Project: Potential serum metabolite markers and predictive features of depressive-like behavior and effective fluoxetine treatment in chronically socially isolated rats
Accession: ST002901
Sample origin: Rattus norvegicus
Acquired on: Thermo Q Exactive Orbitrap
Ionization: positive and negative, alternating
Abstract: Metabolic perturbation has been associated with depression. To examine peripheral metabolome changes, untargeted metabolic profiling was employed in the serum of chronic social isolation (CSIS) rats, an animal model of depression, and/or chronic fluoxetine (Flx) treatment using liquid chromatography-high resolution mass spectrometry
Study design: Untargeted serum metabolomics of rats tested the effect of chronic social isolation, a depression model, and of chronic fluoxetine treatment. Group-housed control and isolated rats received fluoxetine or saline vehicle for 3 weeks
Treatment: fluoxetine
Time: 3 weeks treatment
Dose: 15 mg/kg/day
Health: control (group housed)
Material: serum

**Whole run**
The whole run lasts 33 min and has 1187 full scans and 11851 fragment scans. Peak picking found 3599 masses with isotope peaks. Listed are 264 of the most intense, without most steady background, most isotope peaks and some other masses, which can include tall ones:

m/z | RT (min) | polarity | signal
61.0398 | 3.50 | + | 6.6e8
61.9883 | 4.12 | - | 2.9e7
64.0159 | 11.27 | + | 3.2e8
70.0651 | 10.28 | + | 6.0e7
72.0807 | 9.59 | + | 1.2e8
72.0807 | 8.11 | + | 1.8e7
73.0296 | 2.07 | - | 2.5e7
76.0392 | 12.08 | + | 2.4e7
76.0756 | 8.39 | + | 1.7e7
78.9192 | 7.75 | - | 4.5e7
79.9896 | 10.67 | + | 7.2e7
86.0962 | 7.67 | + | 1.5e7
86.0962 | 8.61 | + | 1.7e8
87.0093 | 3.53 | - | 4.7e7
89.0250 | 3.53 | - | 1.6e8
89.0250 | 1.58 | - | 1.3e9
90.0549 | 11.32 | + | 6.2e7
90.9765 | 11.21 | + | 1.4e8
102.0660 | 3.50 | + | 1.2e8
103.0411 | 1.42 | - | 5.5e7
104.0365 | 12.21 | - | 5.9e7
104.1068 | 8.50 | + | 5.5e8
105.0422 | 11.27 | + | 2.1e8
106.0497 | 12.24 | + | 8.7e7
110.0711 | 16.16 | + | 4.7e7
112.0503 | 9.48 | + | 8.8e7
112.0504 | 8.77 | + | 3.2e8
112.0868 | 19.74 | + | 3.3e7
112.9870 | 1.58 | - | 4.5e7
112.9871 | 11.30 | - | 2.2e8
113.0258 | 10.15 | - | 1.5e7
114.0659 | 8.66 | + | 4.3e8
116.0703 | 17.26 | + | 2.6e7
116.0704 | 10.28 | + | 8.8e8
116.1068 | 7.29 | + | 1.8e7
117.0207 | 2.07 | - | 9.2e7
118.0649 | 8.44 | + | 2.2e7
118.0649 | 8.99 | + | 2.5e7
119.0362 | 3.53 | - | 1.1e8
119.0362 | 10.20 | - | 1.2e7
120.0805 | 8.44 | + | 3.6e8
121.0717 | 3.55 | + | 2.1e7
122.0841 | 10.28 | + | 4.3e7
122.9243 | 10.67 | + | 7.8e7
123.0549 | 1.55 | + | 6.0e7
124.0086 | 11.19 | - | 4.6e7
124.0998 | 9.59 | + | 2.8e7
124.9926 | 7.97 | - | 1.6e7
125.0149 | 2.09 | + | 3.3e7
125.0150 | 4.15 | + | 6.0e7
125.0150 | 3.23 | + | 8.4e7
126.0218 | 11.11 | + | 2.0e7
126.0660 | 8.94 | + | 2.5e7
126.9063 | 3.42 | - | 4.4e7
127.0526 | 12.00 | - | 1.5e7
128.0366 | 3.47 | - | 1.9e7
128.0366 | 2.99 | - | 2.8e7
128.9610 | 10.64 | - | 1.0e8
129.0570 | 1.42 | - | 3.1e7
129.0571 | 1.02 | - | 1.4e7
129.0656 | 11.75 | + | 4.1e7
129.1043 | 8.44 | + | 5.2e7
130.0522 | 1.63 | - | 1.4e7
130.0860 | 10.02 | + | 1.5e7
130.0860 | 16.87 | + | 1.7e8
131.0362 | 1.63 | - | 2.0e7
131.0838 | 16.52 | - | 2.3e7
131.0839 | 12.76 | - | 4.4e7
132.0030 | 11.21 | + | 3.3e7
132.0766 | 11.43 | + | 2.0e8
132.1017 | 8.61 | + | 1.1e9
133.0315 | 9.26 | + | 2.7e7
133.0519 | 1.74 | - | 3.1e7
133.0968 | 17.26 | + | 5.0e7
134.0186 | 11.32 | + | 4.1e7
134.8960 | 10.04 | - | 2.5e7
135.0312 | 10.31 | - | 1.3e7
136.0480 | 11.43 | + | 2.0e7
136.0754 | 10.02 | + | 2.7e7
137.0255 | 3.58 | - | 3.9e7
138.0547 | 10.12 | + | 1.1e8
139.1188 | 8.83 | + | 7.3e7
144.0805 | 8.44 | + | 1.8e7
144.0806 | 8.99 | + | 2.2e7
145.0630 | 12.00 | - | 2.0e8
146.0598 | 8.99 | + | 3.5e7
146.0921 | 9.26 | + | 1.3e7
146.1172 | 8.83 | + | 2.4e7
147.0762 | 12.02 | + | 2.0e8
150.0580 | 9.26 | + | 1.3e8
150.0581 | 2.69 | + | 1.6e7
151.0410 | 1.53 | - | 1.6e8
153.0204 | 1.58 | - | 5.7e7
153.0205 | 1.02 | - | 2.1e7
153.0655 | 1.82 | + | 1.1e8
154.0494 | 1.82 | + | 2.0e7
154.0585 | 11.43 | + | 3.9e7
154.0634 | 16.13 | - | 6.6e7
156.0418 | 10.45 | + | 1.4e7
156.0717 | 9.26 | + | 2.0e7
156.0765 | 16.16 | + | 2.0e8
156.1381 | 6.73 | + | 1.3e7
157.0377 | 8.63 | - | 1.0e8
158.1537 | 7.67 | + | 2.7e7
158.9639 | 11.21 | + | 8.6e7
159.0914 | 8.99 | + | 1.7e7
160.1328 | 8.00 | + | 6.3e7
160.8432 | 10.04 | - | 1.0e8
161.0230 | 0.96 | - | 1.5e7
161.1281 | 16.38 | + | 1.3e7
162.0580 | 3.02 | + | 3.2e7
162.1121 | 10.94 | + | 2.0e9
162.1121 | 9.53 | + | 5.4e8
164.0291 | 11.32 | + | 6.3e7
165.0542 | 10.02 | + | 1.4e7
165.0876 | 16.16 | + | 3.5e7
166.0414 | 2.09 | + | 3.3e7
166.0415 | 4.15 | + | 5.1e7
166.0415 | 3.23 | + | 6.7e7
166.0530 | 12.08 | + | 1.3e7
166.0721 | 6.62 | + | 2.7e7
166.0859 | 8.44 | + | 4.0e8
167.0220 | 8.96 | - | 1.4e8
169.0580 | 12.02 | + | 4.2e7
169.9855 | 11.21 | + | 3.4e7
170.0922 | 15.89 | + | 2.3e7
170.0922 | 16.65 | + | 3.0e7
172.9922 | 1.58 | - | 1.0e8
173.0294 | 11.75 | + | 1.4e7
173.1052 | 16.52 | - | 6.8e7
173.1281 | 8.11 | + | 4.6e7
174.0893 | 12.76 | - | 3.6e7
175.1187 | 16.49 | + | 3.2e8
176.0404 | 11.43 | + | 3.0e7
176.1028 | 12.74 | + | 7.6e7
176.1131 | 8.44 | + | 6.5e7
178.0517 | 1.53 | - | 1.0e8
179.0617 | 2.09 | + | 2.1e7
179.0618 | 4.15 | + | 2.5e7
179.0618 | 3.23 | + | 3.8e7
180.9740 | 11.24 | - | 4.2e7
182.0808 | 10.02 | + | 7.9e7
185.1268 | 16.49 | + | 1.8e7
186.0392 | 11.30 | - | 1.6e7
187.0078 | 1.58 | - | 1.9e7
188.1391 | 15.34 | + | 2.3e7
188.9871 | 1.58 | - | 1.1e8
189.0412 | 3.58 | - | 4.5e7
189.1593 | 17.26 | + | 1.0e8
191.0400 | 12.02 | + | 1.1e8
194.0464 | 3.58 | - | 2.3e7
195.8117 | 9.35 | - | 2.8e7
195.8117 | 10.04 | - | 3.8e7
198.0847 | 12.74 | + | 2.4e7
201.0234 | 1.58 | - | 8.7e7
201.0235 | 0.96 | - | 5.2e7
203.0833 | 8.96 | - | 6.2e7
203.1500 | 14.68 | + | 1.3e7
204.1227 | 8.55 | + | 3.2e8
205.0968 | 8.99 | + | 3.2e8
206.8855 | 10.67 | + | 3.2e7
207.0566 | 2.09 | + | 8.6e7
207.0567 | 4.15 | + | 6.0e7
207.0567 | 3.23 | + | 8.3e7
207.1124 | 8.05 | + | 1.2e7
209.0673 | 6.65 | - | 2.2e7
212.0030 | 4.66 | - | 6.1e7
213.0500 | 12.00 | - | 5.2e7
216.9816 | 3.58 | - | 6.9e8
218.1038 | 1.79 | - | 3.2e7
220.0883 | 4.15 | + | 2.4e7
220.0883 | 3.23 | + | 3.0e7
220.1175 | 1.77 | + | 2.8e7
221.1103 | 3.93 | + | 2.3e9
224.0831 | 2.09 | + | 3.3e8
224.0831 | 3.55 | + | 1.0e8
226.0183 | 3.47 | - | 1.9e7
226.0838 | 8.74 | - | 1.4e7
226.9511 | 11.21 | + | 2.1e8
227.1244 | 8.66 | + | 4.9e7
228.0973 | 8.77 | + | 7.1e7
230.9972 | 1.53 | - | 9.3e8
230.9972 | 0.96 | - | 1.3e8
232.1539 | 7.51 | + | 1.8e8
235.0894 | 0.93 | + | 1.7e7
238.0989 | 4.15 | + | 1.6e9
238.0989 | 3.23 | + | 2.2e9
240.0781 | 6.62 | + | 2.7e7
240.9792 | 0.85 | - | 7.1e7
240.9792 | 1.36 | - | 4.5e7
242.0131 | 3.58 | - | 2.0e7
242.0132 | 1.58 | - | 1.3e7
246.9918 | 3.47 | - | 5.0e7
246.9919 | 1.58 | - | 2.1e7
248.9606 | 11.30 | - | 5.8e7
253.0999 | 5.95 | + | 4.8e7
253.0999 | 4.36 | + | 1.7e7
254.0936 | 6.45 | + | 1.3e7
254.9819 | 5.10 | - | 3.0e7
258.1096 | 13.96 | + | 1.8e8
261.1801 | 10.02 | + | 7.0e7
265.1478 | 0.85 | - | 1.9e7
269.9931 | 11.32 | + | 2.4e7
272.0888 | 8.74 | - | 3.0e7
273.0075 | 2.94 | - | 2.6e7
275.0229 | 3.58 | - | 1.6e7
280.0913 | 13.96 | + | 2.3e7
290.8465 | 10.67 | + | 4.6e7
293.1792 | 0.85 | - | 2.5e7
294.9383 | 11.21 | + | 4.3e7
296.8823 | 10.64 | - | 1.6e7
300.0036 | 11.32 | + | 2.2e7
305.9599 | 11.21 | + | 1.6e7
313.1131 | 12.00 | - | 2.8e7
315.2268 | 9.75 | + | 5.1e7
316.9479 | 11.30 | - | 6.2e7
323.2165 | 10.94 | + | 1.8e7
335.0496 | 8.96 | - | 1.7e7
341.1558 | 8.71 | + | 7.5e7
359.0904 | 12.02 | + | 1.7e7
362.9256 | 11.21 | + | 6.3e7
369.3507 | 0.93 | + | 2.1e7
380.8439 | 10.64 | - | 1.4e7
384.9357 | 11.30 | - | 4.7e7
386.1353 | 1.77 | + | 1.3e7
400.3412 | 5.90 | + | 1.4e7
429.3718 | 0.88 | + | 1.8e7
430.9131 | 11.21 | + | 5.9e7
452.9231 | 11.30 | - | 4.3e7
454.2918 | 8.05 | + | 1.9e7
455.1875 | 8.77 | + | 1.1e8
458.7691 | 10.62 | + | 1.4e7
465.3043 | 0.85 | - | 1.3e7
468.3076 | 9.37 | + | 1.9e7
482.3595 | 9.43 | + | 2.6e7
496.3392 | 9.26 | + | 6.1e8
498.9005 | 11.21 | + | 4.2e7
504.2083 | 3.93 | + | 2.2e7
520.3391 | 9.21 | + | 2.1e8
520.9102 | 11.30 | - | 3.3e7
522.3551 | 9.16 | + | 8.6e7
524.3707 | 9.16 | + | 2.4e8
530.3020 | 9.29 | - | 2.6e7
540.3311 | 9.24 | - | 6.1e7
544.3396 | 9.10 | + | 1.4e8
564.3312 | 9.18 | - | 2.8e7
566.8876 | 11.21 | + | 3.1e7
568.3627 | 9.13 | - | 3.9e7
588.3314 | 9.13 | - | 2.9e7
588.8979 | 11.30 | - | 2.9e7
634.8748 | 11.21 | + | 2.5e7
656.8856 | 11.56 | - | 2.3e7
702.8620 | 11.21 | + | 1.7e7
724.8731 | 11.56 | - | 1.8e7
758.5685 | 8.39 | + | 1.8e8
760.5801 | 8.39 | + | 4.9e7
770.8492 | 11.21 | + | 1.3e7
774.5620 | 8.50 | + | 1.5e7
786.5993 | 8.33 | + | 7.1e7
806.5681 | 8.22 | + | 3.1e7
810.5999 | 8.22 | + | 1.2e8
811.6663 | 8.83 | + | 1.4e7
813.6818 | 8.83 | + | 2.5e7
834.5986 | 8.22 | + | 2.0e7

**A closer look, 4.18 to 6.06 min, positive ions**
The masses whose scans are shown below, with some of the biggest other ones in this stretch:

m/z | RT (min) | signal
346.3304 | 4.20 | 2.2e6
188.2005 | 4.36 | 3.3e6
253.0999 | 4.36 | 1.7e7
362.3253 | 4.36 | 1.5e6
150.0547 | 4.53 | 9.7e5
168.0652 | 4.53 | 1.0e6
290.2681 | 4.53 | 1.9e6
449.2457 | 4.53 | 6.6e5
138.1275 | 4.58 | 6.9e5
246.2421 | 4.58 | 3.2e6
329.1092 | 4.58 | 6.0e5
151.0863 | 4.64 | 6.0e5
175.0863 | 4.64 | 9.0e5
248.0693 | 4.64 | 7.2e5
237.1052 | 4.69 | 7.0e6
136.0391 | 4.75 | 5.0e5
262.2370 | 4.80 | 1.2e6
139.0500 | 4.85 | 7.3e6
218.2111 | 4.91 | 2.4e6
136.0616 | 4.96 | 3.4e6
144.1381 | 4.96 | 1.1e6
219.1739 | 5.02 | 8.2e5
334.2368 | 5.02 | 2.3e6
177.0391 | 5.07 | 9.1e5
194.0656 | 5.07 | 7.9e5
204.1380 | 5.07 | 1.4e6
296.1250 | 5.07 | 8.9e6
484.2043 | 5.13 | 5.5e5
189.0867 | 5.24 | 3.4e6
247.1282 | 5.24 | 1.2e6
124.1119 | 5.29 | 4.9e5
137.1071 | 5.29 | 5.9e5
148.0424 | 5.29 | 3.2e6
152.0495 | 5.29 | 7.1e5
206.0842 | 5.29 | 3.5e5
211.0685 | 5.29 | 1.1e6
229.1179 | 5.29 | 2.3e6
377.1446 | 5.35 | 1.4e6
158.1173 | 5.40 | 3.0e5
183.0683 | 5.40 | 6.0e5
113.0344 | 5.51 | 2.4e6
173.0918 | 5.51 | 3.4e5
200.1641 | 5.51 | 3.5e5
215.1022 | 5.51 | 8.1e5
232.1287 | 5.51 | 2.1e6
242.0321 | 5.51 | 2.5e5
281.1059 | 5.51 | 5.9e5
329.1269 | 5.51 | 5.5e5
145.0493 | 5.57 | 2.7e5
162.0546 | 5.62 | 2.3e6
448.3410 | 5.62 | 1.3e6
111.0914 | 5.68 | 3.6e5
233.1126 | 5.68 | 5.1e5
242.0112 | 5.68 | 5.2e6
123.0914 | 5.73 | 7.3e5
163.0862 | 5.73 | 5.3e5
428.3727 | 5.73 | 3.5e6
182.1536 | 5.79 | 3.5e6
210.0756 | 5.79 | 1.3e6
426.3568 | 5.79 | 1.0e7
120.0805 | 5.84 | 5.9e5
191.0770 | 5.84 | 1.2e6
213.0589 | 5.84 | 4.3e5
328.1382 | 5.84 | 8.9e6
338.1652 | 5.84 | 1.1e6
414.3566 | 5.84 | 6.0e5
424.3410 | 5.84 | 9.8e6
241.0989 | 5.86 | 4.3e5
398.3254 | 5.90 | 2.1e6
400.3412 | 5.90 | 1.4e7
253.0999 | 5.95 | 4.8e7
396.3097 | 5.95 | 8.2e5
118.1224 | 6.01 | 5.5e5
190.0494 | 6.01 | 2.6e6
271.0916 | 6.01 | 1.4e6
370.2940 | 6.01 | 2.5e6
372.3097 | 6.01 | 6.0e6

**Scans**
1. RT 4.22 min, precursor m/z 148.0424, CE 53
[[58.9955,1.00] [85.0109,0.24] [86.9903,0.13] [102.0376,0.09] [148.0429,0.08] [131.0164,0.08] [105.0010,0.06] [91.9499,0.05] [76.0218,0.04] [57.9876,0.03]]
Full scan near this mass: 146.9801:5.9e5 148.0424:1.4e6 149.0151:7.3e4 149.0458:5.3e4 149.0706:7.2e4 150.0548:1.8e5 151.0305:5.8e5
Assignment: Ion formula C5H10NO2S+; adduct and structure open. Class: Carboxylic acids and derivatives.
Peak formulas, by exact mass: m/z 148.0429 C5H10NO2S+ precursor; m/z 131.0164 C5H7O2S+ (NH3 lost); m/z 105.0010 C3H5O2S+ (C2H5N lost); m/z 102.0376 C4H8NS+ (CH2O2 lost); m/z 86.9903 C3H3OS+ (C2H7NO lost); m/z 85.0109 C4H5S+ (CH5NO2 lost); m/z 76.0218 C2H6NS+ (C3H4O2 lost); m/z 58.9955 C2H3S+ (C3H7NO2 lost)

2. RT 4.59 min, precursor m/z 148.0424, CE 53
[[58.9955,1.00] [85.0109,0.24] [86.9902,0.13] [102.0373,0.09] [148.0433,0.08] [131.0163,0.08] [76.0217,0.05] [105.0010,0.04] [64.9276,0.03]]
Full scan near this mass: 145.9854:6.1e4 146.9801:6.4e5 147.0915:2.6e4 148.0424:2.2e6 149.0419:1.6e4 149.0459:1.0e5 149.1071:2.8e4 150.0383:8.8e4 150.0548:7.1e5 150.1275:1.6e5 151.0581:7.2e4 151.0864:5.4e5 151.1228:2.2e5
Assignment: Ion formula C5H10NO2S+; adduct and structure open. Class: Carboxylic acids and derivatives.
Peak formulas, by exact mass: m/z 148.0433 C5H10NO2S+ precursor; m/z 131.0163 C5H7O2S+ (NH3 lost); m/z 105.0010 C3H5O2S+ (C2H5N lost); m/z 102.0373 C4H8NS+ (CH2O2 lost); m/z 86.9902 C3H3OS+ (C2H7NO lost); m/z 85.0109 C4H5S+ (CH5NO2 lost); m/z 76.0217 C2H6NS+ (C3H4O2 lost); m/z 58.9955 C2H3S+ (C3H7NO2 lost)

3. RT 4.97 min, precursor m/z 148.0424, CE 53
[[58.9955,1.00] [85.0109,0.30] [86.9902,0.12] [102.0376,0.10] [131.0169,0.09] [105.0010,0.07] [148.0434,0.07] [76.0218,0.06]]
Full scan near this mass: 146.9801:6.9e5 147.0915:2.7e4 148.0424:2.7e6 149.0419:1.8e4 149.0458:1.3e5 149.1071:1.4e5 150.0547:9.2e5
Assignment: Ion formula C5H10NO2S+; adduct and structure open. Class: Carboxylic acids and derivatives.
Peak formulas, by exact mass: m/z 148.0434 C5H10NO2S+ precursor; m/z 131.0169 C5H7O2S+ (NH3 lost); m/z 105.0010 C3H5O2S+ (C2H5N lost); m/z 102.0376 C4H8NS+ (CH2O2 lost); m/z 86.9902 C3H3OS+ (C2H7NO lost); m/z 85.0109 C4H5S+ (CH5NO2 lost); m/z 76.0218 C2H6NS+ (C3H4O2 lost); m/z 58.9955 C2H3S+ (C3H7NO2 lost)

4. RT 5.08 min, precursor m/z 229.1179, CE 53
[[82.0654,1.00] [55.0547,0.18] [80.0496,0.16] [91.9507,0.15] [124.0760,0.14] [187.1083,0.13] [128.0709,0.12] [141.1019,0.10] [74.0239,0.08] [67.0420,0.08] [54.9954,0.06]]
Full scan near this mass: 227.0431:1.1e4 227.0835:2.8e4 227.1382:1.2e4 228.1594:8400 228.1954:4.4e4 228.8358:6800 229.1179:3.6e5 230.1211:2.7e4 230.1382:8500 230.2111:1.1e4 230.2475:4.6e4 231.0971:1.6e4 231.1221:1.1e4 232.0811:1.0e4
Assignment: Ion formula C10H17N2O4+; adduct and structure open. Class: Carboxylic acids and derivatives.
Peak formulas, by exact mass: m/z 187.1083 C8H15N2O3+ (C2H2O lost); m/z 141.1019 C7H13N2O+ (C3H4O3 lost); m/z 128.0709 C6H10NO2+; m/z 124.0760 C7H10NO+; m/z 82.0654 C5H8N+; m/z 80.0496 C5H6N+; m/z 74.0239 C2H4NO2+; m/z 55.0547 C4H7+

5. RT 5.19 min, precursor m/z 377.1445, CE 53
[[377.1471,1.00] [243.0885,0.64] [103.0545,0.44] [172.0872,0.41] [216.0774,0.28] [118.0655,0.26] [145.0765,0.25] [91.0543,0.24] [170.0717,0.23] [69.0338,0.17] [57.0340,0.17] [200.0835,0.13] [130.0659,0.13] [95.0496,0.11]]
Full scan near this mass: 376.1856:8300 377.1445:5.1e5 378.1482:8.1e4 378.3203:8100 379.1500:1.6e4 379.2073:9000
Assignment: C17H20N4O6, [M+H]+: Riboflavin or an isomer (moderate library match). Cc1cc2nc3c(=O)[nH]c(=O)nc-3n(CC(O)C(O)C(O)CO)c2cc1C. Belongs to Pteridines and derivatives.
Peak formulas, by exact mass: m/z 377.1471 C17H21N4O6+ precursor; m/z 243.0885 C12H11N4O2+; m/z 216.0774 C11H10N3O2+; m/z 172.0872 C10H10N3+; m/z 170.0717 C10H8N3+; m/z 145.0765 C9H9N2+; m/z 130.0659 C9H8N+; m/z 118.0655 C8H8N+; m/z 103.0545 C8H7+; m/z 95.0496 C6H7O+; m/z 91.0543 C7H7+; m/z 69.0338 C4H5O+; m/z 57.0340 C3H5O+

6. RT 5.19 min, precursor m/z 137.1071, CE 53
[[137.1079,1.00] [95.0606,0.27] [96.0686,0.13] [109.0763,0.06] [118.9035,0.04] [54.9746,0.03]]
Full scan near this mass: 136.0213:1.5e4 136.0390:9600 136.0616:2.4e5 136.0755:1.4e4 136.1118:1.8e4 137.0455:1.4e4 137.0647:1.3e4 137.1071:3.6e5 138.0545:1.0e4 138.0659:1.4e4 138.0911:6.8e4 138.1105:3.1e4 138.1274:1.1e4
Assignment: Ion formula C8H13N2+; adduct and structure open.
Peak formulas, by exact mass: m/z 137.1079 C8H13N2+ precursor; m/z 109.0763 C6H9N2+ (C2H4 lost); m/z 95.0606 C5H7N2+ (C3H6 lost)
Structure candidates, most likely first: 0.14 2-Methyl-3-propylpyrazine, CCCc1nccnc1C as [M+H]+; 0.06 3-methyl-1-propan-2-ylpyrazin-1-ium, Cc1c[n+](C(C)C)ccn1 as [M]+; 0.04 2-(cyclopropylmethyl)-1-methylimidazole, Cn1ccnc1CC1CC1 as [M+H]+; 0.76 something else

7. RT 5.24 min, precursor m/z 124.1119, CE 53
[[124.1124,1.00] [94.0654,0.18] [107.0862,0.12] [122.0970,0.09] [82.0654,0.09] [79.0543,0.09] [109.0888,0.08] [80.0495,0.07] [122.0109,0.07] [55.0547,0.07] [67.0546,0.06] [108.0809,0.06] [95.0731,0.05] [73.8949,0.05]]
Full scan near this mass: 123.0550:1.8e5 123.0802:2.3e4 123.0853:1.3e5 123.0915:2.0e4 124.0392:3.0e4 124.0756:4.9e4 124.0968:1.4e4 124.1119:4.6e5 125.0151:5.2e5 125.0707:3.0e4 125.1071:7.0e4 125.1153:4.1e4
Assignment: Likely formula C8H13N ([M+H]+, ion C8H14N+).
Peak formulas, by exact mass: m/z 124.1124 C8H14N+ precursor; m/z 108.0809 C7H10N+ (CH4 lost); m/z 107.0862 C8H11+ (NH3 lost); m/z 94.0654 C6H8N+ (C2H6 lost); m/z 82.0654 C5H8N+ (C3H6 lost); m/z 80.0495 C5H6N+ (C3H8 lost); m/z 79.0543 C6H7+ (C2H7N lost); m/z 67.0546 C5H7+ (C3H7N lost); m/z 55.0547 C4H7+ (C4H7N lost)

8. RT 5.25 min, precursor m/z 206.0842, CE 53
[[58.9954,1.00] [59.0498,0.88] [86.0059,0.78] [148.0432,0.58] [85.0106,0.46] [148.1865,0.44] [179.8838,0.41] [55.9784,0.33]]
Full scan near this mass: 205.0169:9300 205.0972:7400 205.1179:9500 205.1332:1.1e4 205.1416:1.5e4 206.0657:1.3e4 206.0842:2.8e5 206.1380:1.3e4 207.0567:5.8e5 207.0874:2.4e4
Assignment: Best ion formula, uncertain: C8H16NO3S+.
Peak formulas, by exact mass: m/z 148.0432 C5H10NO2S+ (C3H6O lost); m/z 86.0059 C3H4NS+; m/z 85.0106 C4H5S+; m/z 59.0498 C3H7O+; m/z 58.9954 C2H3S+

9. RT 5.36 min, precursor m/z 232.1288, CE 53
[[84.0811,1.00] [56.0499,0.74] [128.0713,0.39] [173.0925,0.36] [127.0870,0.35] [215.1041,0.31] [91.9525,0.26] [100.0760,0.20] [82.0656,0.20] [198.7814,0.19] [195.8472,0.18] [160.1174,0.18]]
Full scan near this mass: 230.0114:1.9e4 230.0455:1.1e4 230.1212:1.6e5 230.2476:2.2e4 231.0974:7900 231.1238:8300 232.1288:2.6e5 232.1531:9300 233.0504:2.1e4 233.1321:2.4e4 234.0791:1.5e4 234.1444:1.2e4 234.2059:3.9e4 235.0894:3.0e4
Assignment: Likely formula C9H17N3O4 ([M+H]+, ion C9H18N3O4+). Class: Carboxylic acids and derivatives.
Peak formulas, by exact mass: m/z 215.1041 C9H15N2O4+ (NH3 lost); m/z 173.0925 C7H13N2O3+ (C2H5NO lost); m/z 128.0713 C6H10NO2+; m/z 127.0870 C6H11N2O+; m/z 100.0760 C5H10NO+; m/z 84.0811 C5H10N+; m/z 82.0656 C5H8N+; m/z 56.0499 C3H6N+
Structure candidates for C9H17N3O4 [M+H]+, most likely first: 0.48 N-acetylhomocitrulline, CC(=O)NC(CCCCNC(N)=O)C(=O)O; 0.52 something else

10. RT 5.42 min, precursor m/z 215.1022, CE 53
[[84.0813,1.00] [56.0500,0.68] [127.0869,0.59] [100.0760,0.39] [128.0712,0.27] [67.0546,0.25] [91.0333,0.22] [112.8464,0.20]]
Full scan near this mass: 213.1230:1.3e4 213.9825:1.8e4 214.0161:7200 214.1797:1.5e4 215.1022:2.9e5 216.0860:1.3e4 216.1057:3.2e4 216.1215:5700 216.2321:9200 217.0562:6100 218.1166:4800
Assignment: Elutes with scan 9, and the two masses fit one molecule, C9H17N3O4, as [M+H]+ there and [M+H-NH3]+ here. The ion is then C9H15N2O4+.
Peak formulas, by exact mass: m/z 128.0712 C6H10NO2+ (C3H5NO2 lost); m/z 127.0869 C6H11N2O+ (C3H4O3 lost); m/z 100.0760 C5H10NO+; m/z 84.0813 C5H10N+; m/z 67.0546 C5H7+; m/z 56.0500 C3H6N+

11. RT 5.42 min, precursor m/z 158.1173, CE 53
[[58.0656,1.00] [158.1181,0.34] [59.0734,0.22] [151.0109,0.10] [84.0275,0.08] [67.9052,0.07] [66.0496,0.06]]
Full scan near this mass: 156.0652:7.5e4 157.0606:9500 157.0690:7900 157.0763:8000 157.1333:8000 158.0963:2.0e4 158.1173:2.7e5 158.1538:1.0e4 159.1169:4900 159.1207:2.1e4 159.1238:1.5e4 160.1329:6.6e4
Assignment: Ion formula C8H16NO2+; adduct and structure open.
Peak formulas, by exact mass: m/z 158.1181 C8H16NO2+ precursor; m/z 58.0656 C3H8N+

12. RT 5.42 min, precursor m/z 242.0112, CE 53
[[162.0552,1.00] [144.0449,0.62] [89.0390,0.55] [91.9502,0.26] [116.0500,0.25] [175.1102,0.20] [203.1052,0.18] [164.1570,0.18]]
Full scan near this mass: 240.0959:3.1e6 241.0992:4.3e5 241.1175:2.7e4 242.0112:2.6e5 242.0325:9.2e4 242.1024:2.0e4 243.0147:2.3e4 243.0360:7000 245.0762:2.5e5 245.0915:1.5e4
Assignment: Likely formula C9H7NO5S ([M+H]+, ion C9H8NO5S+).
Peak formulas, by exact mass: m/z 162.0552 C9H8NO2+ (SO3 lost); m/z 144.0449 C9H6NO+ (H2O4S lost); m/z 116.0500 C8H6N+; m/z 89.0390 C7H5+
Structure candidates for C9H7NO5S [M+H]+, most likely first: 0.07 2,8-Quinolinediol 2-sulfate, O=S(=O)(O)Oc1ccc2cccc(O)c2n1; 0.04 O=S(=O)(O)Oc1cc(O)c2ccccc2n1 (in silico); 0.89 something else

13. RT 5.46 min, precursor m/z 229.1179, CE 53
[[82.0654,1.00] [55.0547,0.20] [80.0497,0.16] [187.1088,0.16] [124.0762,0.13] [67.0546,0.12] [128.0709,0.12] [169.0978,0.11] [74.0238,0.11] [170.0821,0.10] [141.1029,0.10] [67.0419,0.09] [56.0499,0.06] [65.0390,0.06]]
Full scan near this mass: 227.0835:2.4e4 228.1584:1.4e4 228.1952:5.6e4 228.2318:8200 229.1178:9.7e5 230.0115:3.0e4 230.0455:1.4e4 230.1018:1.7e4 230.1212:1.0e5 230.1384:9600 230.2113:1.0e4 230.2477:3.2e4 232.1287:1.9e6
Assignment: Ion formula C10H17N2O4+; adduct and structure open. Class: Carboxylic acids and derivatives.
Peak formulas, by exact mass: m/z 187.1088 C8H15N2O3+ (C2H2O lost); m/z 170.0821 C8H12NO3+ (C2H5NO lost); m/z 169.0978 C8H13N2O2+ (C2H4O2 lost); m/z 141.1029 C7H13N2O+ (C3H4O3 lost); m/z 128.0709 C6H10NO2+; m/z 124.0762 C7H10NO+; m/z 82.0654 C5H8N+; m/z 80.0497 C5H6N+; m/z 74.0238 C2H4NO2+; m/z 67.0546 C5H7+; m/z 65.0390 C5H5+; m/z 56.0499 C3H6N+; m/z 55.0547 C4H7+

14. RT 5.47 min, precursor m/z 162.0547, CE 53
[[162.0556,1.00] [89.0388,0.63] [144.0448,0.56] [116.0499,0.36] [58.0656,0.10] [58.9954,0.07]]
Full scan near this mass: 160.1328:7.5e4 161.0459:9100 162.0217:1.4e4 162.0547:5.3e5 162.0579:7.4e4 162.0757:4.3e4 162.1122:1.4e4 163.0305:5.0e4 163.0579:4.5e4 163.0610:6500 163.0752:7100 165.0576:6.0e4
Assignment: Ion formula C9H8NO2+; adduct and structure open.
Peak formulas, by exact mass: m/z 162.0556 C9H8NO2+ precursor; m/z 144.0448 C9H6NO+ (H2O lost); m/z 116.0499 C8H6N+ (CH2O2 lost); m/z 89.0388 C7H5+ (C2H3NO2 lost)

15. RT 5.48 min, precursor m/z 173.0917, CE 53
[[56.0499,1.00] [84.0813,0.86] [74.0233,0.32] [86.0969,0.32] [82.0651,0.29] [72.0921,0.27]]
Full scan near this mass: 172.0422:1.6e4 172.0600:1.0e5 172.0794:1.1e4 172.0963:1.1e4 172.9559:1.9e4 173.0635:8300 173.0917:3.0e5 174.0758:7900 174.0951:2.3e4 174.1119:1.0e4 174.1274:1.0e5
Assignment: Comes out with scan 9, whose fragments include this mass, so it may be a piece formed before the scan. Without that clue: Likely formula C7H12N2O3 ([M+H]+, ion C7H13N2O3+).
Peak formulas, by exact mass: m/z 86.0969 C5H12N+ (C2HNO3 lost); m/z 84.0813 C5H10N+ (C2H3NO3 lost); m/z 82.0651 C5H8N+ (C2H5NO3 lost); m/z 74.0233 C2H4NO2+ (C5H9NO lost); m/z 56.0499 C3H6N+

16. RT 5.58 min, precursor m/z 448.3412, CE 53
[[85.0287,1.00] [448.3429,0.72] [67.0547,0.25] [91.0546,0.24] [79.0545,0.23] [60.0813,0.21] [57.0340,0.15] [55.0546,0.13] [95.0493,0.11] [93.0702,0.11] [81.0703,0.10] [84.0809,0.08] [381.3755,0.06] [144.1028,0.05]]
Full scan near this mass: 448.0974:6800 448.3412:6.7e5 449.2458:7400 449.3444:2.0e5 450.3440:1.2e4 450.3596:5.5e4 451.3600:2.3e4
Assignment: C27H45NO4, [M+H]+: CAR 20:4 or an isomer (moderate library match). The chain is known only by its carbons and double bonds. Compound class: acylcarnitine.
Peak formulas, by exact mass: m/z 448.3429 C27H46NO4+ precursor; m/z 144.1028 C7H14NO2+; m/z 93.0702 C7H9+; m/z 91.0546 C7H7+; m/z 85.0287 C4H5O2+; m/z 84.0809 C5H10N+; m/z 81.0703 C6H9+; m/z 79.0545 C6H7+; m/z 67.0547 C5H7+; m/z 60.0813 C3H10N+; m/z 57.0340 C3H5O+; m/z 55.0546 C4H7+

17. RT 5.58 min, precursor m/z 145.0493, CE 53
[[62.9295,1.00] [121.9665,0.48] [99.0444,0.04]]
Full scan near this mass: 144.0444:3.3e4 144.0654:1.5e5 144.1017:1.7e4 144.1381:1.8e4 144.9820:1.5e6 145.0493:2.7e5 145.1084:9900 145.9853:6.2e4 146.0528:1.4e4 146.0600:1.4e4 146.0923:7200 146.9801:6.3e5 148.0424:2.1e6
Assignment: Best ion formula, uncertain: C6H9O4+. Some main peaks are unassigned, so the spectrum may be mixed. The spectrum may be mixed.

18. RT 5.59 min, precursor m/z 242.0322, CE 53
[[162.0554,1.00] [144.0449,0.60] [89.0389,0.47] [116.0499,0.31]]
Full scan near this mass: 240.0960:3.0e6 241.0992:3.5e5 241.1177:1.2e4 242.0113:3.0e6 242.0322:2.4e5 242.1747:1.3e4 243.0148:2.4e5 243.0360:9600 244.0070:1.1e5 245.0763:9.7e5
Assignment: Not annotated. The spectrum may be mixed.

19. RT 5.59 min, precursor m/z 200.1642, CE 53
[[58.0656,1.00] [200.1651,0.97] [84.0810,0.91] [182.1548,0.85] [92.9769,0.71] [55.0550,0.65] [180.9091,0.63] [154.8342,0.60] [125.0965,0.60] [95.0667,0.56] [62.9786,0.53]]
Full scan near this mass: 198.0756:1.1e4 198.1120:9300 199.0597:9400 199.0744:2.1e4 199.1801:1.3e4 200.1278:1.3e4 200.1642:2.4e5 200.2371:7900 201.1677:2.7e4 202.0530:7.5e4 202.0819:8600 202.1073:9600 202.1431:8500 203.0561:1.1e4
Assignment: Ion formula C11H22NO2+; adduct and structure open.
Peak formulas, by exact mass: m/z 200.1651 C11H22NO2+ precursor; m/z 182.1548 C11H20NO+ (H2O lost); m/z 125.0965 C8H13O+ (C3H9NO lost); m/z 84.0810 C5H10N+; m/z 58.0656 C3H8N+; m/z 55.0550 C4H7+

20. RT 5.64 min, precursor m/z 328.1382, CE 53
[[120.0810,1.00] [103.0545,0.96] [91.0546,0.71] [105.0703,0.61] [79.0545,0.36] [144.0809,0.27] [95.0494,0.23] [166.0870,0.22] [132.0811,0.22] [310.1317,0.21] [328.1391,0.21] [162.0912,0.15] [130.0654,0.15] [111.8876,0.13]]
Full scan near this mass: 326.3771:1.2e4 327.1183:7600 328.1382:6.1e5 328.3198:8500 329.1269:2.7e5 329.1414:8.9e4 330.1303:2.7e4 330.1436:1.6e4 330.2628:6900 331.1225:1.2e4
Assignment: Likely formula C15H21NO7 ([M+H]+, ion C15H22NO7+).
Peak formulas, by exact mass: m/z 328.1391 C15H22NO7+ precursor; m/z 166.0870 C9H12NO2+; m/z 162.0912 C10H12NO+; m/z 144.0809 C10H10N+; m/z 132.0811 C9H10N+; m/z 130.0654 C9H8N+; m/z 120.0810 C8H10N+; m/z 105.0703 C8H9+; m/z 103.0545 C8H7+; m/z 95.0494 C6H7O+; m/z 91.0546 C7H7+; m/z 79.0545 C6H7+
Structure candidates for C15H21NO7 [M+H]+, most likely first: 0.13 O=CC(NC(Cc1ccccc1)C(=O)O)C(O)C(O)C(O)CO; 0.05 O=C(O)C(Cc1ccccc1)NC1OC(CO)C(O)C(O)C1O (in silico); 0.82 something else

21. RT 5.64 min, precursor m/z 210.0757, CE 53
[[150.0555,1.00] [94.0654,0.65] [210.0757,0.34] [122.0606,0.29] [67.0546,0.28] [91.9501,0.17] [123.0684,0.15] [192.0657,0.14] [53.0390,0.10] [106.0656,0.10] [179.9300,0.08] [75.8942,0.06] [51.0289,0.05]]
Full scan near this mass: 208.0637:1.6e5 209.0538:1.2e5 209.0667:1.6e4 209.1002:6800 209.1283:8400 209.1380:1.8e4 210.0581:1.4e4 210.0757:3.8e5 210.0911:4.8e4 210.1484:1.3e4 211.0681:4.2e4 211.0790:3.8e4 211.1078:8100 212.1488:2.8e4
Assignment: Likely formula C10H11NO4 ([M+H]+, ion C10H12NO4+). Class: Pyridines and derivatives.
Peak formulas, by exact mass: m/z 210.0757 C10H12NO4+ precursor; m/z 192.0657 C10H10NO3+ (H2O lost); m/z 150.0555 C8H8NO2+ (C2H4O2 lost); m/z 123.0684 C7H9NO+•; m/z 122.0606 C7H8NO+ (C3H4O3 lost); m/z 106.0656 C7H8N+; m/z 94.0654 C6H8N+; m/z 67.0546 C5H7+; m/z 53.0390 C4H5+
Structure candidates for C10H11NO4 [M+H]+, most likely first: 0.17 (4-formyl-5-hydroxy-6-methyl-3-pyridinyl)methyl acetate, CC(=O)OCc1cnc(C)c(O)c1C=O (in silico); 0.05 3-(4-formyl-5-hydroxy-6-methyl-3-pyridinyl)propanoic acid, Cc1ncc(CCC(=O)O)c(C=O)c1O; 0.78 something else

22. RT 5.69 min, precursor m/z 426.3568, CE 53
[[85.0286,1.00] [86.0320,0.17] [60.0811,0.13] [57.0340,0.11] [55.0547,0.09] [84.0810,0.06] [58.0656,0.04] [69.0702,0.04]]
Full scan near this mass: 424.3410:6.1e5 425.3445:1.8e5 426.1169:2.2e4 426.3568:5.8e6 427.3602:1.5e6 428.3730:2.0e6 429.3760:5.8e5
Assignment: [M+H]+ of C25H47NO4. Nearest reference: CAR 18:1; the fit is partial. The chain is known only by its carbons and double bonds. Belongs to acylcarnitine.
Peak formulas, by exact mass: m/z 85.0286 C4H5O2+; m/z 69.0702 C5H9+; m/z 60.0811 C3H10N+; m/z 57.0340 C3H5O+; m/z 55.0547 C4H7+

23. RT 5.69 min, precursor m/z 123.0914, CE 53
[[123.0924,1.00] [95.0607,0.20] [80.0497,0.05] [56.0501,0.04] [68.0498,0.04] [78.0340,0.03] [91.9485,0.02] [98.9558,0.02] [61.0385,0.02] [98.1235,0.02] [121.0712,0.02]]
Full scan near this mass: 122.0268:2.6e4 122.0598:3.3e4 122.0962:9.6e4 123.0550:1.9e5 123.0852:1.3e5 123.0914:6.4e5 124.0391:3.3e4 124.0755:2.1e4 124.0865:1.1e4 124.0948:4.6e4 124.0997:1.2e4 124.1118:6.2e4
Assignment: Likely formula C7H10N2 ([M+H]+, ion C7H11N2+).
Peak formulas, by exact mass: m/z 123.0924 C7H11N2+ precursor; m/z 95.0607 C5H7N2+ (C2H4 lost); m/z 80.0497 C5H6N+ (C2H5N lost); m/z 78.0340 C5H4N+ (C2H7N lost); m/z 68.0498 C4H6N+ (C3H5N lost); m/z 56.0501 C3H6N+ (C4H5N lost)

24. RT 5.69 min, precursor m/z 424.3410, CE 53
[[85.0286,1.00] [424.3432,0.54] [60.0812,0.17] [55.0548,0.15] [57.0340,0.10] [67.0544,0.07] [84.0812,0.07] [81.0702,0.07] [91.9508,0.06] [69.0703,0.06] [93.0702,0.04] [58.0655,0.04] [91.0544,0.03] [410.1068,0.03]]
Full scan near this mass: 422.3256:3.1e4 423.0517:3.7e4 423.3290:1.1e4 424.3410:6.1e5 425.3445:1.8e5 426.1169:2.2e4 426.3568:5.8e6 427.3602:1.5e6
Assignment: Ion formula C25H46NO4+; adduct and structure open. Class: Fatty Acyls.
Peak formulas, by exact mass: m/z 424.3432 C25H46NO4+ precursor; m/z 93.0702 C7H9+; m/z 85.0286 C4H5O2+; m/z 84.0812 C5H10N+; m/z 81.0702 C6H9+; m/z 69.0703 C5H9+; m/z 67.0544 C5H7+; m/z 60.0812 C3H10N+; m/z 57.0340 C3H5O+; m/z 55.0548 C4H7+

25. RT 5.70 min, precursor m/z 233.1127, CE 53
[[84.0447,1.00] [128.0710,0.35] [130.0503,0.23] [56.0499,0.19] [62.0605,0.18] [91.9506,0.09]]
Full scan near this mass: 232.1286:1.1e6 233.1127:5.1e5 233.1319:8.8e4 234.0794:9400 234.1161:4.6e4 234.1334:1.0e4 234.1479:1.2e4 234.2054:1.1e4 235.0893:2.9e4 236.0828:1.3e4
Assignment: Likely formula C9H16N2O5 ([M+H]+, ion C9H17N2O5+). Class: Carboxylic acids and derivatives.
Peak formulas, by exact mass: m/z 130.0503 C5H8NO3+; m/z 128.0710 C6H10NO2+; m/z 84.0447 C4H6NO+; m/z 62.0605 C2H8NO+; m/z 56.0499 C3H6N+
Structure candidates for C9H16N2O5 [M+H]+, most likely first: 0.16 2-acetamido-5-(2-hydroxyethylamino)-5-oxopentanoic acid, CC(=O)NC(CCC(=O)NCCO)C(=O)O (in silico); 0.84 something else

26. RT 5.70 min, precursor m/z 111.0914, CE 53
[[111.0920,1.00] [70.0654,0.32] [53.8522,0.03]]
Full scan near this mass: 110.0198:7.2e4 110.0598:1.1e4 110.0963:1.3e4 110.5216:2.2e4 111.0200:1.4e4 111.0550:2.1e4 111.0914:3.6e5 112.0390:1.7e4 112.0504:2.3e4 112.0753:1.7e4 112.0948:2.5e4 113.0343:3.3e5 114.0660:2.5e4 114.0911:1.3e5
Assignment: Ion formula C6H11N2+; adduct and structure open. This scan alone may not settle the call.
Peak formulas, by exact mass: m/z 111.0920 C6H11N2+ precursor; m/z 70.0654 C4H8N+ (C2H3N lost)

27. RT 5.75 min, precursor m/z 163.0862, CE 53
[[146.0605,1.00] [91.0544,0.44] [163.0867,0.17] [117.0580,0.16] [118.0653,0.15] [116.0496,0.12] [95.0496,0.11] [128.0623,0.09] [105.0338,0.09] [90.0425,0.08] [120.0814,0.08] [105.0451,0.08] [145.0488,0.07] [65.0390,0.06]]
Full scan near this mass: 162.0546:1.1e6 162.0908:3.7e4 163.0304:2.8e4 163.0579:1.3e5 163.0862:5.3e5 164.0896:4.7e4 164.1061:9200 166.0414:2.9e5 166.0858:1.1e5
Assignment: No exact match. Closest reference: 2,2-Dimethyl-1,2,3-trihydroquinazolin-4-one, CC1(C)NC(=O)c2ccccc2N1 ([M+H]+ 177.1022), shifted by -14.0157 (-CH2). 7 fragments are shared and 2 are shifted. That gives C9H10N2O ([M+H]+). Treat the relationship as a lead only.
Peak formulas, by exact mass: m/z 163.0867 C9H11N2O+ precursor; m/z 146.0605 C9H8NO+ (NH3 lost); m/z 118.0653 C8H8N+ (CH3NO lost); m/z 117.0580 C8H7N+•; m/z 116.0496 C8H6N+ (CH5NO lost); m/z 105.0451 C6H5N2+ (C3H6O lost); m/z 95.0496 C6H7O+ (C3H4N2 lost); m/z 91.0544 C7H7+ (C2H4N2O lost); m/z 65.0390 C5H5+ (C4H6N2O lost)

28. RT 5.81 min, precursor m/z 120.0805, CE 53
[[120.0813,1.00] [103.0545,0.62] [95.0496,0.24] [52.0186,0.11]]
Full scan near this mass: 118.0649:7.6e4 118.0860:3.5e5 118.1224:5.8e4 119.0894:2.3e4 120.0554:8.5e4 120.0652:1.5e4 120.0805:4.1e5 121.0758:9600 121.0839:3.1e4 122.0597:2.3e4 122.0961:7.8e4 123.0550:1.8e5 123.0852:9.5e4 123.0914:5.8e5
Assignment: Ion formula C8H10N+; adduct and structure open.
Peak formulas, by exact mass: m/z 120.0813 C8H10N+ precursor; m/z 103.0545 C8H7+ (NH3 lost); m/z 52.0186 C3H2N+ (C5H8 lost)

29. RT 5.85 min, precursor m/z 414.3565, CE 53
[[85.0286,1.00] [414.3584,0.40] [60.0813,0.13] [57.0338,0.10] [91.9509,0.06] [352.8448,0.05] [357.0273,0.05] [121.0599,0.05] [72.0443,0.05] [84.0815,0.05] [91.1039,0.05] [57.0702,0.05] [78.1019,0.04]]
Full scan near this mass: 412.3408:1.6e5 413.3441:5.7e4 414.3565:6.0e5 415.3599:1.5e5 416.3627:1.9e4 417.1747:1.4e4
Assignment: Ion formula C24H48NO4+; adduct and structure open. Class: Fatty Acyls.
Peak formulas, by exact mass: m/z 414.3584 C24H48NO4+ precursor; m/z 85.0286 C4H5O2+; m/z 84.0815 C5H10N+; m/z 72.0443 C3H6NO+; m/z 60.0813 C3H10N+; m/z 57.0702 C4H9+; m/z 57.0338 C3H5O+

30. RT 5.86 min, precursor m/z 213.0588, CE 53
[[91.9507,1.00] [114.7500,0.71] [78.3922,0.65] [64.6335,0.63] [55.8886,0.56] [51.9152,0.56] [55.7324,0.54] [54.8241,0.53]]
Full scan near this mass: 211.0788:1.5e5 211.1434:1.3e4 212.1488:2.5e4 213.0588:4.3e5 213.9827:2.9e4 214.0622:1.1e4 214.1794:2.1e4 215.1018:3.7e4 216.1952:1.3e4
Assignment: Best ion formula, uncertain: C5H10N4NaO4+. This ion alone may not settle the call. Some main peaks are unassigned, so the spectrum may be mixed.

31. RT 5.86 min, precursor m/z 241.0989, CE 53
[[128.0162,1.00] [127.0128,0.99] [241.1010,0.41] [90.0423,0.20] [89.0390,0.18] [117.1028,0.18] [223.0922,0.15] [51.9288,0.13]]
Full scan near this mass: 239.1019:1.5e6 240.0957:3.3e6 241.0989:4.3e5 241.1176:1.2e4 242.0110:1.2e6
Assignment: No annotation.

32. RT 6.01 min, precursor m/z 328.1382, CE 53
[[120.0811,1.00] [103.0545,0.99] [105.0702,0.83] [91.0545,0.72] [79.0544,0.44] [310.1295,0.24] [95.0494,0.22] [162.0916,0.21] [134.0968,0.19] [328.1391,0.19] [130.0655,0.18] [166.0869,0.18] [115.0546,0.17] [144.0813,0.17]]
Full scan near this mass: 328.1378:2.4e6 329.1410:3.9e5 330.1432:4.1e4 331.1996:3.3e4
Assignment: Likely formula C15H21NO7 ([M+H]+, ion C15H22NO7+).
Peak formulas, by exact mass: m/z 328.1391 C15H22NO7+ precursor; m/z 310.1295 C15H20NO6+ (H2O lost); m/z 166.0869 C9H12NO2+; m/z 162.0916 C10H12NO+; m/z 144.0813 C10H10N+; m/z 134.0968 C9H12N+; m/z 130.0655 C9H8N+; m/z 120.0811 C8H10N+; m/z 115.0546 C9H7+; m/z 105.0702 C8H9+; m/z 103.0545 C8H7+; m/z 95.0494 C6H7O+; m/z 91.0545 C7H7+; m/z 79.0544 C6H7+
Structure candidates for C15H21NO7 [M+H]+, most likely first: 0.13 O=CC(NC(Cc1ccccc1)C(=O)O)C(O)C(O)C(O)CO; 0.05 O=C(O)C(Cc1ccccc1)NC1OC(CO)C(O)C(O)C1O (in silico); 0.82 something else

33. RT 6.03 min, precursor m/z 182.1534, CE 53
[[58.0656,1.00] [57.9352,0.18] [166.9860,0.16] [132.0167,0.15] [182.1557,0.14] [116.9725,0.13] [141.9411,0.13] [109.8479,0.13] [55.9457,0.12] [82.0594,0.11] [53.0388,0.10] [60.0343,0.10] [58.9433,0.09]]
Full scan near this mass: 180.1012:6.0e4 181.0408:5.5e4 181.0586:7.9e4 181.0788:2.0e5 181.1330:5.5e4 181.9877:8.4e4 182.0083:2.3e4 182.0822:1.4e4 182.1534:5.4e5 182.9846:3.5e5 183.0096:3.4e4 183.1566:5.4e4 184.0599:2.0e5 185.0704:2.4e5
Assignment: Best ion formula, uncertain: C11H20NO+.

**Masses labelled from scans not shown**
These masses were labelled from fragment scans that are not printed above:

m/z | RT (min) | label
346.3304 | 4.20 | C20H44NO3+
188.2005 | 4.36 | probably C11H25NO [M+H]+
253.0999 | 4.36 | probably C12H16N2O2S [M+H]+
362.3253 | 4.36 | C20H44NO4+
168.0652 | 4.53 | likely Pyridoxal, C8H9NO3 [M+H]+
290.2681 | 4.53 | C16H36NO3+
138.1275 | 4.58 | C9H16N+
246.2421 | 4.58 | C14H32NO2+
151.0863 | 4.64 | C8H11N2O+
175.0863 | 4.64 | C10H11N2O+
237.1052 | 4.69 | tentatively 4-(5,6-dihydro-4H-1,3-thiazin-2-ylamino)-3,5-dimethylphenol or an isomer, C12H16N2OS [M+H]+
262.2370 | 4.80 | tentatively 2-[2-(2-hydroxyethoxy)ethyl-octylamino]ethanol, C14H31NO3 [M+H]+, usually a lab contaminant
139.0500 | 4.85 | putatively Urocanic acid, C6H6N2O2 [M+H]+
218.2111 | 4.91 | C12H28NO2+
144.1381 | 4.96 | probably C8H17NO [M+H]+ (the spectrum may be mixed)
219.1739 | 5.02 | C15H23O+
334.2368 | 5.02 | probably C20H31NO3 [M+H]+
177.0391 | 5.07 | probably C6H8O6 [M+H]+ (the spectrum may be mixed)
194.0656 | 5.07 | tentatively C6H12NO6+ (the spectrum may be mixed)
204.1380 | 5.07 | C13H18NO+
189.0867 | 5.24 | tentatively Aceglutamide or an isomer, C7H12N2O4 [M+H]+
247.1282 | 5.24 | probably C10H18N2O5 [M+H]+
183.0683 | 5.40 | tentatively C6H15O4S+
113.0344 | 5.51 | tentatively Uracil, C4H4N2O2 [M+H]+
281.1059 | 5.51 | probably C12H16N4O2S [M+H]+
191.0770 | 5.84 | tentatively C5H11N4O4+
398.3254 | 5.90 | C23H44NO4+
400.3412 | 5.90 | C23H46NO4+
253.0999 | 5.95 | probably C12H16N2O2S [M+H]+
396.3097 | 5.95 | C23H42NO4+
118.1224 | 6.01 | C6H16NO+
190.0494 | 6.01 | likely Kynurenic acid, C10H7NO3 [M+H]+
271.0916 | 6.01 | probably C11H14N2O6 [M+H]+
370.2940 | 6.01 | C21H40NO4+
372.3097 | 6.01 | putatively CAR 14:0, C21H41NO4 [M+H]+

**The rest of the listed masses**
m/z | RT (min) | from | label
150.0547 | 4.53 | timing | probably [M+H-H2O]+ of the molecule that gives 168.0652 (likely Pyridoxal)
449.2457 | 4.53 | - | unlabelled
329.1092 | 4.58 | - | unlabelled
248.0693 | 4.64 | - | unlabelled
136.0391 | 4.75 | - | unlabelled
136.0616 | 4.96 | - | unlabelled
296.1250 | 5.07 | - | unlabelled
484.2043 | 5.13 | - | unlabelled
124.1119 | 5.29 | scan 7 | probably C8H13N [M+H]+
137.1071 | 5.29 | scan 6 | C8H13N2+
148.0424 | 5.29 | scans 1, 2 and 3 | C5H10NO2S+
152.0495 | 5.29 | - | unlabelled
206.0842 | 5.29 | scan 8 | tentatively C8H16NO3S+
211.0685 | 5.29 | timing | probably [M+Na]+ of the molecule that gives 189.0867 (tentatively Aceglutamide or an isomer)
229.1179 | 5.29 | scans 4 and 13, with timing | probably [M+H-H2O]+ of the molecule that gives 247.1282 (C10H18N2O5)
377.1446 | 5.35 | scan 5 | tentatively Riboflavin or an isomer, C17H20N4O6 [M+H]+
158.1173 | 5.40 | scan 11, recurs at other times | C8H16NO2+ (perhaps background, or a peak's tail)
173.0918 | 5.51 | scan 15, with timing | C7H13N2O3+, probably an in-source fragment of the molecule that gives 232.1287 (C9H17N3O4)
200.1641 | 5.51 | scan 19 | C11H22NO2+
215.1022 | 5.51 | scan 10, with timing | probably [M+H-NH3]+ of the molecule that gives 232.1287 (C9H17N3O4)
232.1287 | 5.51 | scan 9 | probably C9H17N3O4 [M+H]+
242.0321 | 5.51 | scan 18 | unlabelled
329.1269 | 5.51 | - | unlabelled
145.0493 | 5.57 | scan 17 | tentatively C6H9O4+ (the spectrum may be mixed)
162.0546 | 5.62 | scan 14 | C9H8NO2+
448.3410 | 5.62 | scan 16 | tentatively CAR 20:4 or an isomer, C27H45NO4 [M+H]+
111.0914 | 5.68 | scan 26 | probably C6H11N2+
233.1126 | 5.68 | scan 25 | probably C9H16N2O5 [M+H]+
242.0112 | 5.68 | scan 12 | probably C9H7NO5S [M+H]+
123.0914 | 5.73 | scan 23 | probably C7H10N2 [M+H]+
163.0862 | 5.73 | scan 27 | probably C9H10N2O [M+H]+
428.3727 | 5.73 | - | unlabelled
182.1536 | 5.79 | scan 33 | tentatively C11H20NO+
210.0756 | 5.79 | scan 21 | probably C10H11NO4 [M+H]+
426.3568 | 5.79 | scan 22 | tentatively CAR 18:1 or an isomer, C25H47NO4 [M+H]+
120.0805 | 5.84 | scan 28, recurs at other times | C8H10N+ (perhaps background, or a peak's tail)
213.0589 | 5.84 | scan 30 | tentatively C5H10N4NaO4+ (the spectrum may be mixed)
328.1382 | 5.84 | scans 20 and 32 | probably C15H21NO7 [M+H]+
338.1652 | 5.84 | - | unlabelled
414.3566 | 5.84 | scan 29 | C24H48NO4+
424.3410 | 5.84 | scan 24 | C25H46NO4+
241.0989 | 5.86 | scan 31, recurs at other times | unlabelled (perhaps background, or a peak's tail)

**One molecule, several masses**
- At 4.53 min, 2 masses probably come from one molecule, likely Pyridoxal (C8H9NO3): 168.0652 [M+H]+ and 150.0547 [M+H-H2O]+.
- At 5.24 min, 2 masses probably come from one molecule, tentatively Aceglutamide or an isomer (C7H12N2O4): 189.0867 [M+H]+ and 211.0685 [M+Na]+.
- At 5.24 min, 2 masses probably come from one molecule, C10H18N2O5: 247.1282 [M+H]+ and 229.1179 [M+H-H2O]+.
- At 5.51 min, 3 masses probably come from one molecule, C9H17N3O4: 232.1287 [M+H]+, 215.1022 [M+H-NH3]+ and 173.0918 fragment.